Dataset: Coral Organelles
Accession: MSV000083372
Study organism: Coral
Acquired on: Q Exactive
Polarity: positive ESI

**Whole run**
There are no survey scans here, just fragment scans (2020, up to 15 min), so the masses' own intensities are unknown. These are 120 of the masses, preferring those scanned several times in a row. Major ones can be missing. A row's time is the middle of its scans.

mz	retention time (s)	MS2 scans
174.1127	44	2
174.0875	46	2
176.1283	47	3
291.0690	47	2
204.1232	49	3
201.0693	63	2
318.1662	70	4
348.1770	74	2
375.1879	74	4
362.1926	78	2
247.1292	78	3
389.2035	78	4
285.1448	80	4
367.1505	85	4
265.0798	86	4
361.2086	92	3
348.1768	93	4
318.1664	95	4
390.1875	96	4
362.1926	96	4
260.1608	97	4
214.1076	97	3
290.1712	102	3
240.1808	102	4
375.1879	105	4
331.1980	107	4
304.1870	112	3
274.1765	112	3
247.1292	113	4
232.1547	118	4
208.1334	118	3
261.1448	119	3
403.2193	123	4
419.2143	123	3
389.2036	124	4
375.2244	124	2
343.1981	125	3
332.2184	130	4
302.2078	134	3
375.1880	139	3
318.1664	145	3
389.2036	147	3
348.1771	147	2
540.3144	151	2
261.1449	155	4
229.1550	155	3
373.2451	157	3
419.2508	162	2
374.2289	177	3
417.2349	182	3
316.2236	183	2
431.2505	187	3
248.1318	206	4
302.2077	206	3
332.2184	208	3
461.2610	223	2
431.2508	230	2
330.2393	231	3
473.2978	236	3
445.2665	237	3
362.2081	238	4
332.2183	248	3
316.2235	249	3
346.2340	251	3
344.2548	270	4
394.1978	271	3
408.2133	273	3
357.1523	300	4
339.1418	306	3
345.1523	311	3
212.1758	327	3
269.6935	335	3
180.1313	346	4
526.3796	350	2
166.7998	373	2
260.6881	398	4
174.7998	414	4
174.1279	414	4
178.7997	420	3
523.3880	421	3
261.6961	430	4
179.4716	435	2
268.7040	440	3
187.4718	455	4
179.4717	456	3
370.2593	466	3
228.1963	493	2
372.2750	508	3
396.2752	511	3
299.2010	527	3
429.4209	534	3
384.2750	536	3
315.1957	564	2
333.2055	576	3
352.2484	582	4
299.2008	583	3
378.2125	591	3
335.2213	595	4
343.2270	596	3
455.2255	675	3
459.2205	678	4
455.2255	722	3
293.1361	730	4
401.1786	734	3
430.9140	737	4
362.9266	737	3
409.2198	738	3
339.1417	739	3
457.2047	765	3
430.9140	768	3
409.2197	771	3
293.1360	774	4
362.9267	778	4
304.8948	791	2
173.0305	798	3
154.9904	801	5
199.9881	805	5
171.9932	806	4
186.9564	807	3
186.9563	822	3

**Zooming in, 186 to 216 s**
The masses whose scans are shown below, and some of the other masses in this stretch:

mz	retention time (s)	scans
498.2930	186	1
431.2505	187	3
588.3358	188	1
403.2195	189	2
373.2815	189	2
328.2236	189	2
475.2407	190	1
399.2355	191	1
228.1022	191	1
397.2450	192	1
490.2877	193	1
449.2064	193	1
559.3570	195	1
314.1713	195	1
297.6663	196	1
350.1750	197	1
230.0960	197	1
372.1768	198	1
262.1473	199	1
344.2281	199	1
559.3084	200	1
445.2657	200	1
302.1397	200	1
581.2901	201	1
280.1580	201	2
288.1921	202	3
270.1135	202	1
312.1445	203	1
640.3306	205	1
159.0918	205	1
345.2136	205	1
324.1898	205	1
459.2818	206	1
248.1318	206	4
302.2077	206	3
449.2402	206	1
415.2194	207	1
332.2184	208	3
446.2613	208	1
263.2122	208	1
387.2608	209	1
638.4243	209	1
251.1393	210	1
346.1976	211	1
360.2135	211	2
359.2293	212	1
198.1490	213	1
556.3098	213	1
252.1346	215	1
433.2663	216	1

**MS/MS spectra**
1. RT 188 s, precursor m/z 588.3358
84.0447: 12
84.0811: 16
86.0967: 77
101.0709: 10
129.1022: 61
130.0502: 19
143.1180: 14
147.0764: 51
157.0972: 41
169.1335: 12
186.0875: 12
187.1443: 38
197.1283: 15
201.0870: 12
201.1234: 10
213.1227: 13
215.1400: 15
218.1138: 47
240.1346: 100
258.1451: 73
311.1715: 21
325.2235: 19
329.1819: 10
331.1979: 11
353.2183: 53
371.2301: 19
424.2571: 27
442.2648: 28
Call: Best ion formula, uncertain: C25H46N7O9+.
Annotated peaks:
424.2571: C22H36N2O6+•
371.2301: C17H31N4O5+
331.1979: C14H27N4O5+
325.2235: C16H29N4O3+
311.1715: C14H23N4O4+
258.1451: C11H20N3O4+
240.1346: C11H18N3O3+
218.1138: C8H16N3O4+
215.1400: C10H19N2O3+
213.1227: C10H17N2O3+
201.1234: C9H17N2O3+
201.0870: C8H13N2O4+
197.1283: C10H17N2O2+
187.1443: C9H19N2O2+
186.0875: C7H12N3O3+
169.1335: C9H17N2O+
157.0972: C7H13N2O2+
147.0764: C5H11N2O3+
143.1180: C7H15N2O+
130.0502: C5H8NO3+
129.1022: C6H13N2O+
101.0709: C4H9N2O+
86.0967: C5H12N+
84.0811: C5H10N+
84.0447: C4H6NO+

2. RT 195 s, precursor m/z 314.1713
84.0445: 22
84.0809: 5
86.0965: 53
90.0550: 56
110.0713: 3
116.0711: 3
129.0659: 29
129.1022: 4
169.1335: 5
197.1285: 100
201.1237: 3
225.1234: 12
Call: The ion is C14H24N3O5+.
Annotated peaks:
225.1234: C11H17N2O3+
197.1285: C10H17N2O2+
169.1335: C9H17N2O+
129.0659: C5H9N2O2+
90.0550: C3H8NO2+
86.0965: C5H12N+
84.0809: C5H10N+
84.0445: C4H6NO+

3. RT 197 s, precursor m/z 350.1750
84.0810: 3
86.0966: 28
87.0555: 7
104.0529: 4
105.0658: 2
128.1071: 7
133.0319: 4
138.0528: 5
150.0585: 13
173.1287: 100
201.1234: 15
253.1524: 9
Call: Likely formula C14H27N3O5S ([M+H]+, ion C14H28N3O5S+). Likely class: Carboxylic acids and derivatives.
Annotated peaks:
201.1234: C9H17N2O3+
173.1287: C8H17N2O2+
150.0585: C5H12NO2S+
128.1071: C7H14NO+
104.0529: C4H10NS+
87.0555: C3H7N2O+
86.0966: C5H12N+
Structure candidates for C14H27N3O5S [M+H]+, most likely first:
Ser-Ile-Met, CCC(C)C(NC(=O)C(N)CO)C(=O)NC(CCSC)C(=O)O, p=0.11
Ser-Leu-Met, CSCCC(NC(=O)C(CC(C)C)NC(=O)C(N)CO)C(=O)O, p=0.06
not listed, p=0.83

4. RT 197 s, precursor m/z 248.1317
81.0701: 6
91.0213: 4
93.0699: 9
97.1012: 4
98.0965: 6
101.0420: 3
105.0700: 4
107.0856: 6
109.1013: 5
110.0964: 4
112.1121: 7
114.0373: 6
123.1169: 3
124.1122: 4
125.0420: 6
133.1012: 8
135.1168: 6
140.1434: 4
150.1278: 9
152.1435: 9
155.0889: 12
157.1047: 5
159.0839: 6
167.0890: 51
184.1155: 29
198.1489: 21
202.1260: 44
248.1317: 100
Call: Likely formula C11H21NO3S ([M+H]+, ion C11H22NO3S+). Likely class: Carboxylic acids and derivatives.
Annotated peaks:
248.1317: C11H22NO3S+ (precursor)
202.1260: C10H20NOS+
198.1489: C11H20NO2+
184.1155: C10H18NS+
167.0890: C10H15S+
159.0839: C8H15OS+
157.1047: C9H17S+
155.0889: C9H15S+
152.1435: C10H18N+
150.1278: C10H16N+
140.1434: C9H18N+
135.1168: C10H15+
133.1012: C10H13+
125.0420: C7H9S+
124.1122: C8H14N+
123.1169: C9H15+
114.0373: C5H8NS+
112.1121: C7H14N+
110.0964: C7H12N+
109.1013: C8H13+
107.0856: C8H11+
105.0700: C8H9+
101.0420: C5H9S+
98.0965: C6H12N+
97.1012: C7H13+
93.0699: C7H9+
91.0213: C3H7OS+
81.0701: C6H9+

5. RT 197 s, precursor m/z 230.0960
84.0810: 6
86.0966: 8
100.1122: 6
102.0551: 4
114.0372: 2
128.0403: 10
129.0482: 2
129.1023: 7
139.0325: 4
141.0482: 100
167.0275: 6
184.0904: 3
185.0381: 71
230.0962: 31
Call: The ion is C9H16N3O2S+. Likely class: Carboxylic acids and derivatives.
Annotated peaks:
230.0962: C9H16N3O2S+ (precursor)
185.0381: C7H9N2O2S+
167.0275: C7H7N2OS+
141.0482: C6H9N2S+
139.0325: C6H7N2S+
129.1023: C6H13N2O+
102.0551: C4H8NO2+
100.1122: C6H14N+
86.0966: C5H12N+
84.0810: C5H10N+

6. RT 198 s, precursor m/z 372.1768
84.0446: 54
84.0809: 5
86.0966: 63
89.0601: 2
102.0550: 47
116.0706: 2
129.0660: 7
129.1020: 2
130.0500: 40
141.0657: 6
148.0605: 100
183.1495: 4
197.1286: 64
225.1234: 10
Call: Likely formula C16H25N3O7 ([M+H]+, ion C16H26N3O7+). Likely class: Polypeptides.
Annotated peaks:
225.1234: C11H17N2O3+
197.1286: C10H17N2O2+
148.0605: C5H10NO4+
141.0657: C6H9N2O2+
130.0500: C5H8NO3+
129.0660: C5H9N2O2+
102.0550: C4H8NO2+
86.0966: C5H12N+
84.0809: C5H10N+
84.0446: C4H6NO+
Structure candidates, most likely first:
CC(C)CC(NC(=O)C1CCC(=O)N1)C(=O)NC(CCC(=O)O)C(=O)O as [M+H]+ (in silico), p=0.15
Glu-Leu-Glu, CC(C)CC(NC(=O)C(N)CCC(=O)O)C(=O)NC(CCC(=O)O)C(=O)O as [M+H-H2O]+, p=0.10
not listed, p=0.75

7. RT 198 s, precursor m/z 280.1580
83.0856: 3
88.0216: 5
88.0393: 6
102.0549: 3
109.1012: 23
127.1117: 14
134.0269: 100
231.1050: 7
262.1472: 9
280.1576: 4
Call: The ion is C12H26NO4S+. Likely class: Carboxylic acids and derivatives.
Annotated peaks:
280.1576: C12H26NO4S+ (precursor)
262.1472: C12H24NO3S+
231.1050: C11H19O3S+
134.0269: C4H8NO2S+
127.1117: C8H15O+
109.1012: C8H13+
88.0393: C3H6NO2+
88.0216: C3H6NS+

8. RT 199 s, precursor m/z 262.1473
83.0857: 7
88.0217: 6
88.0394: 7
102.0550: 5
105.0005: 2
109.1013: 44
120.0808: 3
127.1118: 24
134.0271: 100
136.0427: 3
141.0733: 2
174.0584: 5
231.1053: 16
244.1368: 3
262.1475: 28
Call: The ion is C12H24NO3S+. Likely class: Carboxylic acids and derivatives.
Annotated peaks:
262.1475: C12H24NO3S+ (precursor)
231.1053: C11H19O3S+
174.0584: C7H12NO2S+
134.0271: C4H8NO2S+
127.1118: C8H15O+
109.1013: C8H13+
102.0550: C4H8NO2+
88.0394: C3H6NO2+
88.0217: C3H6NS+
83.0857: C6H11+

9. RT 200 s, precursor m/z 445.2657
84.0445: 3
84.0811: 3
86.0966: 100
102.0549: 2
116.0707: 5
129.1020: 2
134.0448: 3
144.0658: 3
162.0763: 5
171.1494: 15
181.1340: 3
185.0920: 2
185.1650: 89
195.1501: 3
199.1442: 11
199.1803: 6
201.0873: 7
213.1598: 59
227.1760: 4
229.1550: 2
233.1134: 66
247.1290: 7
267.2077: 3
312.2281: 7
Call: Likely formula C20H36N4O7 ([M+H]+, ion C20H37N4O7+).
Annotated peaks:
312.2281: C16H30N3O3+
247.1290: C10H19N2O5+
233.1134: C9H17N2O5+
213.1598: C11H21N2O2+
201.0873: C8H13N2O4+
199.1803: C11H23N2O+
199.1442: C10H19N2O2+
185.1650: C10H21N2O+
171.1494: C9H19N2O+
162.0763: C6H12NO4+
116.0707: C5H10NO2+
86.0966: C5H12N+
Structure candidates for C20H36N4O7 [M+H]+, most likely first:
CC(C)CC(N)C(=O)NC(C(=O)NC(C(=O)NC(CC(=O)O)C(=O)O)C(C)C)C(C)C (in silico), p=0.07
CCC(C)C(N)C(=O)NC(C(=O)NC(C(=O)NC(CC(=O)O)C(=O)O)C(C)C)C(C)C (in silico), p=0.03
not listed, p=0.90

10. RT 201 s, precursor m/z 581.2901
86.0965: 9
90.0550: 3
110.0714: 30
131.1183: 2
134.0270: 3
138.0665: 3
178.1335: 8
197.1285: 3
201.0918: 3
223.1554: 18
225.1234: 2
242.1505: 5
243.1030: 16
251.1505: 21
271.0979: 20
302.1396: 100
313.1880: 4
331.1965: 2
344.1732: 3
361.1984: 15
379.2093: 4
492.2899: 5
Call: Fragments with one fitting formula: 110.0714 C5H8N3+, 86.0965 C5H12N+. Commonly read as 110.0714 (histidine immonium), though other structures fit.

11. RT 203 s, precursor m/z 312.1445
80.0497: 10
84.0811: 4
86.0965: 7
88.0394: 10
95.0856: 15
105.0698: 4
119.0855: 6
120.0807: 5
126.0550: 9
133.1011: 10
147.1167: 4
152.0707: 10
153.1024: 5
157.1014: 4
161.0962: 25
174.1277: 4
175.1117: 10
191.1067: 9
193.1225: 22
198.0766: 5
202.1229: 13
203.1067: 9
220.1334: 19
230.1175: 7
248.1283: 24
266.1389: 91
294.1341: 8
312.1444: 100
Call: C15H21NO6, seen as [M+H]+. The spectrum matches 3-Pyrrolidineacetic acid, 2-carboxy-4-[(1Z,3E,5R)-5-carboxy-1-methyl-1,3-hexadien-1-yl]-, (2S,3S,4S)-, N1CC(C(C)=CC=CC(C)C(=O)O)C(CC(=O)O)C1C(=O)O (MSI level 2).
Annotated peaks:
312.1444: C15H22NO6+ (precursor)
294.1341: C15H20NO5+
266.1389: C14H20NO4+
248.1283: C14H18NO3+
230.1175: C14H16NO2+
220.1334: C13H18NO2+
203.1067: C13H15O2+
202.1229: C13H16NO+
198.0766: C9H12NO4+
193.1225: C12H17O2+
191.1067: C12H15O2+
175.1117: C12H15O+
174.1277: C12H16N+
161.0962: C11H13O+
157.1014: C12H13+
152.0707: C8H10NO2+
147.1167: C11H15+
133.1011: C10H13+
126.0550: C6H8NO2+
119.0855: C9H11+
105.0698: C8H9+
95.0856: C7H11+
88.0394: C3H6NO2+
80.0497: C5H6N+

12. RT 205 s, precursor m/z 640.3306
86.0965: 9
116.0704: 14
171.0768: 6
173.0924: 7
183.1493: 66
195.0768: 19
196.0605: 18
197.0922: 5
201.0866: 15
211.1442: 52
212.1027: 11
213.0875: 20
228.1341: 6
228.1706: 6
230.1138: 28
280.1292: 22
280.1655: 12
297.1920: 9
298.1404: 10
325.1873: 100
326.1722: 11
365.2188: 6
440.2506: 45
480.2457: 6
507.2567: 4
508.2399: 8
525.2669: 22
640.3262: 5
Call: Likely formula C28H45N7O10 ([M+H]+, ion C28H46N7O10+). Likely class: Polypeptides.
Annotated peaks:
640.3262: C28H46N7O10+ (precursor)
525.2669: C23H37N6O8+
508.2399: C23H34N5O8+
507.2567: C23H35N6O7+
480.2457: C22H34N5O7+
365.2188: C18H29N4O4+
325.1873: C15H25N4O4+
280.1655: C14H22N3O3+
280.1292: C13H18N3O4+
230.1138: C9H16N3O4+
228.1706: C11H22N3O2+
228.1341: C10H18N3O3+
213.0875: C9H13N2O4+
212.1027: C9H14N3O3+
211.1442: C11H19N2O2+
201.0866: C8H13N2O4+
197.0922: C9H13N2O3+
196.0605: C9H10NO4+
195.0768: C9H11N2O3+
183.1493: C10H19N2O+
173.0924: C7H13N2O3+
171.0768: C7H11N2O3+
116.0704: C5H10NO2+
86.0965: C5H12N+

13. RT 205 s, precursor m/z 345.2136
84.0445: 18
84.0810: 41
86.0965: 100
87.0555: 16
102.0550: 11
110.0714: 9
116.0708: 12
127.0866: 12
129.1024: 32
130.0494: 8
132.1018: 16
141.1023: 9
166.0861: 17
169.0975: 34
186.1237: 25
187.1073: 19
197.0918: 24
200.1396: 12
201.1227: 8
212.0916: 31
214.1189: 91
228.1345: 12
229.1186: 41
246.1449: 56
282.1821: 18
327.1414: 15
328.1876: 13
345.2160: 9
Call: Likely formula C15H28N4O5 ([M+H]+, ion C15H29N4O5+). Likely class: Polypeptides.
Annotated peaks:
345.2160: C15H29N4O5+ (precursor)
328.1876: C15H26N3O5+
282.1821: C14H24N3O3+
246.1449: C10H20N3O4+
229.1186: C10H17N2O4+
228.1345: C10H18N3O3+
214.1189: C9H16N3O3+
212.0916: C10H14NO4+
201.1227: C9H17N2O3+
200.1396: C9H18N3O2+
197.0918: C9H13N2O3+
187.1073: C8H15N2O3+
186.1237: C8H16N3O2+
169.0975: C8H13N2O2+
166.0861: C9H12NO2+
141.1023: C7H13N2O+
132.1018: C6H14NO2+
130.0494: C5H8NO3+
129.1024: C6H13N2O+
127.0866: C6H11N2O+
116.0708: C5H10NO2+
110.0714: C5H8N3+
102.0550: C4H8NO2+
87.0555: C3H7N2O+
86.0965: C5H12N+
84.0810: C5H10N+
84.0445: C4H6NO+

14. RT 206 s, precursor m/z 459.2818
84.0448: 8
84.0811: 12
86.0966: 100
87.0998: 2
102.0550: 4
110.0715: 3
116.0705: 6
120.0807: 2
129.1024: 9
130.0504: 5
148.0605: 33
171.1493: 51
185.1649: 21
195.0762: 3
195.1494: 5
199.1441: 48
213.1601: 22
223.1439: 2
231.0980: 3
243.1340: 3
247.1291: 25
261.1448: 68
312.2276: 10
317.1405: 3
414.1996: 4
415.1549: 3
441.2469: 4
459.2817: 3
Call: Likely formula C21H38N4O7 ([M+H]+, ion C21H39N4O7+). Likely class: Polypeptides.
Annotated peaks:
459.2817: C21H39N4O7+ (precursor)
312.2276: C16H30N3O3+
261.1448: C11H21N2O5+
247.1291: C10H19N2O5+
213.1601: C11H21N2O2+
199.1441: C10H19N2O2+
195.1494: C11H19N2O+
185.1649: C10H21N2O+
171.1493: C9H19N2O+
148.0605: C5H10NO4+
130.0504: C5H8NO3+
129.1024: C6H13N2O+
116.0705: C5H10NO2+
102.0550: C4H8NO2+
86.0966: C5H12N+
84.0811: C5H10N+
84.0448: C4H6NO+
Structure candidates for C21H38N4O7 [M+H]+, most likely first:
CCC(C)C(NC(=O)C(NC(=O)C(N)C(C)C)C(C)C)C(=O)NC(CCC(=O)O)C(=O)O, p=0.14
CC(C)CC(NC(=O)C(NC(=O)C(N)C(C)C)C(C)C)C(=O)NC(CCC(=O)O)C(=O)O (in silico), p=0.04
not listed, p=0.82

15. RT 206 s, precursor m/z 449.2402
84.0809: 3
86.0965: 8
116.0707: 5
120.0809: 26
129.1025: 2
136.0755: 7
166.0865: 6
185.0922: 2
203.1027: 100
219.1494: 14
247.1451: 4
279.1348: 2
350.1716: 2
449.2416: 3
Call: Likely formula C22H32N4O6 ([M+H]+, ion C22H33N4O6+). Likely class: Polypeptides.
Annotated peaks:
449.2416: C22H33N4O6+ (precursor)
219.1494: C13H19N2O+
203.1027: C8H15N2O4+
166.0865: C9H12NO2+
136.0755: C8H10NO+
120.0809: C8H10N+
116.0707: C5H10NO2+
86.0965: C5H12N+
Structure candidates for C22H32N4O6 [M+H]+, most likely first:
CC(C)C(N)C(=O)NC(Cc1ccccc1)C(=O)N1CCCC1C(=O)NC(CO)C(=O)O (in silico), p=0.16
CC(C)C(NC(=O)C(N)Cc1ccccc1)C(=O)N1CCCC1C(=O)NC(CO)C(=O)O (in silico), p=0.03
not listed, p=0.81

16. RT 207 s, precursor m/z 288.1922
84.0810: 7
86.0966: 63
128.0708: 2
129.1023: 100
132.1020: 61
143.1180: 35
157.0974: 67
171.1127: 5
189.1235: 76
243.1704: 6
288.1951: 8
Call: Likely formula C13H25N3O4 ([M+H]+, ion C13H26N3O4+). Likely class: Polypeptides.
Annotated peaks:
288.1951: C13H26N3O4+ (precursor)
243.1704: C12H23N2O3+
189.1235: C8H17N2O3+
171.1127: C8H15N2O2+
157.0974: C7H13N2O2+
143.1180: C7H15N2O+
132.1020: C6H14NO2+
129.1023: C6H13N2O+
86.0966: C5H12N+
84.0810: C5H10N+
Structure candidates for C13H25N3O4 [M+H]+, most likely first:
Val-Gly-Leu, CC(C)CC(NC(=O)CNC(=O)C(N)C(C)C)C(=O)O, p=0.23
Val-Gly-Ile, CCC(C)C(NC(=O)CNC(=O)C(N)C(C)C)C(=O)O, p=0.16
not listed, p=0.61

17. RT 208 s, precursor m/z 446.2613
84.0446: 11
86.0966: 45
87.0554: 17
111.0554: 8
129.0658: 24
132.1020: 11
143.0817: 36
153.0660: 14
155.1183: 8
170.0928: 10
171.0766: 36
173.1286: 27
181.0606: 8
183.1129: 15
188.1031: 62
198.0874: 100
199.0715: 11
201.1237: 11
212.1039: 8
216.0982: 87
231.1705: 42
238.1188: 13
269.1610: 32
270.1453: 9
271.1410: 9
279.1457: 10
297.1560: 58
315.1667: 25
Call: Likely formula C19H35N5O7 ([M+H]+, ion C19H36N5O7+).
Annotated peaks:
315.1667: C13H23N4O5+
297.1560: C13H21N4O4+
271.1410: C11H19N4O4+
270.1453: C12H20N3O4+
269.1610: C12H21N4O3+
238.1188: C11H16N3O3+
231.1705: C11H23N2O3+
216.0982: C8H14N3O4+
212.1039: C9H14N3O3+
201.1237: C9H17N2O3+
199.0715: C8H11N2O4+
198.0874: C8H12N3O3+
188.1031: C7H14N3O3+
183.1129: C9H15N2O2+
181.0606: C8H9N2O3+
173.1286: C8H17N2O2+
171.0766: C7H11N2O3+
170.0928: C7H12N3O2+
155.1183: C8H15N2O+
153.0660: C7H9N2O2+
143.0817: C6H11N2O2+
132.1020: C6H14NO2+
129.0658: C5H9N2O2+
111.0554: C5H7N2O+
87.0554: C3H7N2O+
86.0966: C5H12N+
84.0446: C4H6NO+
Structure candidates for C19H35N5O7 [M+H]+, most likely first:
CC(C)CC(NC(=O)C(NC(=O)C(NC(=O)C(N)CC(N)=O)C(C)O)C(C)C)C(=O)O (in silico), p=0.09
CCC(C)C(NC(=O)C(NC(=O)C(NC(=O)C(N)CC(N)=O)C(C)O)C(C)C)C(=O)O (in silico), p=0.05
not listed, p=0.86

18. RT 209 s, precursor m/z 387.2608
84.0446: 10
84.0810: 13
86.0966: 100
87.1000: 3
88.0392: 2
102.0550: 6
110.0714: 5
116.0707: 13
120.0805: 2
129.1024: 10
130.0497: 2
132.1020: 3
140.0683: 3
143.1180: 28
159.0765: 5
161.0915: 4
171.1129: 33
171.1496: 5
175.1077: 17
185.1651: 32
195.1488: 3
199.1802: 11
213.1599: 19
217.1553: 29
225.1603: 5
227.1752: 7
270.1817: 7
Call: Likely formula C18H34N4O5 ([M+H]+, ion C18H35N4O5+). Likely class: Polypeptides.
Annotated peaks:
270.1817: C13H24N3O3+
227.1752: C12H23N2O2+
225.1603: C12H21N2O2+
217.1553: C10H21N2O3+
213.1599: C11H21N2O2+
199.1802: C11H23N2O+
185.1651: C10H21N2O+
175.1077: C7H15N2O3+
171.1496: C9H19N2O+
171.1129: C8H15N2O2+
161.0915: C6H13N2O3+
159.0765: C6H11N2O3+
143.1180: C7H15N2O+
129.1024: C6H13N2O+
116.0707: C5H10NO2+
110.0714: C5H8N3+
102.0550: C4H8NO2+
86.0966: C5H12N+
84.0810: C5H10N+
84.0446: C4H6NO+

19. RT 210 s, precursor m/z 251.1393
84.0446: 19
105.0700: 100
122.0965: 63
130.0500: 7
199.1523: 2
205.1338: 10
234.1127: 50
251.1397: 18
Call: Likely formula C13H18N2O3 ([M+H]+, ion C13H19N2O3+). Likely class: Carboxylic acids and derivatives.
Annotated peaks:
251.1397: C13H19N2O3+ (precursor)
234.1127: C13H16NO3+
205.1338: C12H17N2O+
130.0500: C5H8NO3+
122.0965: C8H12N+
105.0700: C8H9+
84.0446: C4H6NO+
Structure candidates for C13H18N2O3 [M+H]+, most likely first:
2-amino-5-oxo-5-(2-phenylethylamino)pentanoic acid, NC(CCC(=O)NCCc1ccccc1)C(=O)O (in silico), p=0.23
not listed, p=0.77

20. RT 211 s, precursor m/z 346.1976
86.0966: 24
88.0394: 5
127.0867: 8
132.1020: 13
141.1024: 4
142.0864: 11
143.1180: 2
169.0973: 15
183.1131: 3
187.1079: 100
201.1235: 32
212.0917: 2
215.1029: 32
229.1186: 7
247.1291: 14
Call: Likely formula C15H27N3O6 ([M+H]+, ion C15H28N3O6+). Likely class: Polypeptides.
Annotated peaks:
247.1291: C10H19N2O5+
229.1186: C10H17N2O4+
215.1029: C9H15N2O4+
201.1235: C9H17N2O3+
187.1079: C8H15N2O3+
169.0973: C8H13N2O2+
142.0864: C7H12NO2+
132.1020: C6H14NO2+
127.0867: C6H11N2O+
88.0394: C3H6NO2+
86.0966: C5H12N+
Structure candidates for C15H27N3O6 [M+H]+, most likely first:
Val-Asp-Ile, CCC(C)C(NC(=O)C(CC(=O)O)NC(=O)C(N)C(C)C)C(=O)O, p=0.06
Asp-Val-Ile, CCC(C)C(NC(=O)C(NC(=O)C(N)CC(=O)O)C(C)C)C(=O)O, p=0.04
Leu-Asp-Val, CC(C)CC(N)C(=O)NC(CC(=O)O)C(=O)NC(C(=O)O)C(C)C, p=0.04
Val-Asp-Leu, CC(C)CC(NC(=O)C(CC(=O)O)NC(=O)C(N)C(C)C)C(=O)O, p=0.03
Asp-Val-Leu, CC(C)CC(NC(=O)C(NC(=O)C(N)CC(=O)O)C(C)C)C(=O)O, p=0.03
not listed, p=0.80

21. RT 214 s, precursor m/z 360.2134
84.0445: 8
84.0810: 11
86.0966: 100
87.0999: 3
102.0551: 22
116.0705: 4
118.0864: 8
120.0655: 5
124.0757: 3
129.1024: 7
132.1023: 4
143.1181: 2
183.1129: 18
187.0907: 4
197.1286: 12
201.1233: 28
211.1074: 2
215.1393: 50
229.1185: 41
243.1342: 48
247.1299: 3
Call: Likely formula C16H29N3O6 ([M+H]+, ion C16H30N3O6+).
Annotated peaks:
243.1342: C11H19N2O4+
229.1185: C10H17N2O4+
215.1393: C10H19N2O3+
201.1233: C9H17N2O3+
197.1286: C10H17N2O2+
183.1129: C9H15N2O2+
129.1024: C6H13N2O+
120.0655: C4H10NO3+
118.0864: C5H12NO2+
116.0705: C5H10NO2+
102.0551: C4H8NO2+
86.0966: C5H12N+
84.0810: C5H10N+
84.0445: C4H6NO+
Structure candidates for C16H29N3O6 [M+H]+, most likely first:
Ile-Glu-Val, CCC(C)C(N)C(=O)NC(CCC(=O)O)C(=O)NC(C(=O)O)C(C)C, p=0.43
Leu-Glu-Val, CC(C)CC(N)C(=O)NC(CCC(=O)O)C(=O)NC(C(=O)O)C(C)C, p=0.09
not listed, p=0.48

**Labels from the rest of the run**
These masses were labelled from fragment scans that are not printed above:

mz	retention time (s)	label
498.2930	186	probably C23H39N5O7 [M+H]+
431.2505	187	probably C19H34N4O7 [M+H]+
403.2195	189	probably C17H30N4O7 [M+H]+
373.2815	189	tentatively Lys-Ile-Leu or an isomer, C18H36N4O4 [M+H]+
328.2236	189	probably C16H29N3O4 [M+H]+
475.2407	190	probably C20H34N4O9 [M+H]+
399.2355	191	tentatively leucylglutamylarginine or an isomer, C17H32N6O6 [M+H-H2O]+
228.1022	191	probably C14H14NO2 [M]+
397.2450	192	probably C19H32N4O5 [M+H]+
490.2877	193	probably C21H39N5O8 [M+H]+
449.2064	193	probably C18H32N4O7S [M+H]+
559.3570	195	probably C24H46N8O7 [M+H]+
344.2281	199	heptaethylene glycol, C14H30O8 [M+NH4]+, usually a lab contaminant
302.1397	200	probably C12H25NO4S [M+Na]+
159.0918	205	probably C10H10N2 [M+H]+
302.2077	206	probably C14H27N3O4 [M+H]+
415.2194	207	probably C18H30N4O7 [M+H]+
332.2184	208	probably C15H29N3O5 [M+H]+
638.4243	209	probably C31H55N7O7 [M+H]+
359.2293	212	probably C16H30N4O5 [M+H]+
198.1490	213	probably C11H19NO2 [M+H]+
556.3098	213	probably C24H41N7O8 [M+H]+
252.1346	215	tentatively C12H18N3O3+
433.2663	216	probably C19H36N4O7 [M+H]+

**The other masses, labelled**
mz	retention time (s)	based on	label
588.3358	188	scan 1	tentatively C25H46N7O9+
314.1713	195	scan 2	C14H24N3O5+
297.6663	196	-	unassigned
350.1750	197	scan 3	probably C14H27N3O5S [M+H]+
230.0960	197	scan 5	C9H16N3O2S+
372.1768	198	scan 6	probably C16H25N3O7 [M+H]+
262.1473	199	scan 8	C12H24NO3S+
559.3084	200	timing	probably [2M+H]+ of the molecule that gives 302.1397 (C12H25NO4S)
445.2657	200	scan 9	probably C20H36N4O7 [M+H]+
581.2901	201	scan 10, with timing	probably [2M+Na]+ of the molecule that gives 302.1397 (C12H25NO4S)
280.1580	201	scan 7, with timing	probably [M+H]+ of the molecule that gives 302.1397 (C12H25NO4S)
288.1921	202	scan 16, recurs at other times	probably C13H25N3O4 [M+H]+ (perhaps background, or a peak's tail)
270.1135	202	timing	probably [M+Na]+ of the molecule that gives 248.1318 (C11H21NO3S)
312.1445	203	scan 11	putatively 3-Pyrrolidineacetic acid, 2-carboxy-4-[(1Z,3E,5R)-5-carboxy-1-methyl-1,3-hexadien-1-yl]-, (2S,3S,4S)-, C15H21NO6 [M+H]+
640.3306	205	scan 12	probably C28H45N7O10 [M+H]+
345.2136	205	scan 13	probably C15H28N4O5 [M+H]+
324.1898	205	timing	probably [M+Na]+ of the molecule that gives 302.2077 (C14H27N3O4)
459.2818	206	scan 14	probably C21H38N4O7 [M+H]+
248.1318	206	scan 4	probably C11H21NO3S [M+H]+
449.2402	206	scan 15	probably C22H32N4O6 [M+H]+
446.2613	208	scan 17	probably C19H35N5O7 [M+H]+
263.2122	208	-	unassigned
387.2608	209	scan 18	probably C18H34N4O5 [M+H]+
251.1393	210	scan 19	probably C13H18N2O3 [M+H]+
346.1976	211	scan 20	probably C15H27N3O6 [M+H]+
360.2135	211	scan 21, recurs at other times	probably C16H29N3O6 [M+H]+ (perhaps background, or a peak's tail)

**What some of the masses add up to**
- At 200 s, 4 masses probably come from one molecule, C12H25NO4S: 302.1397 [M+Na]+, 280.1580 [M+H]+, 559.3084 [2M+H]+ and 581.2901 [2M+Na]+.
- At 206 s, 2 masses probably come from one molecule, C11H21NO3S: 248.1318 [M+H]+ and 270.1135 [M+Na]+.
- At 206 s, 2 masses probably come from one molecule, C14H27N3O4: 302.2077 [M+H]+ and 324.1898 [M+Na]+.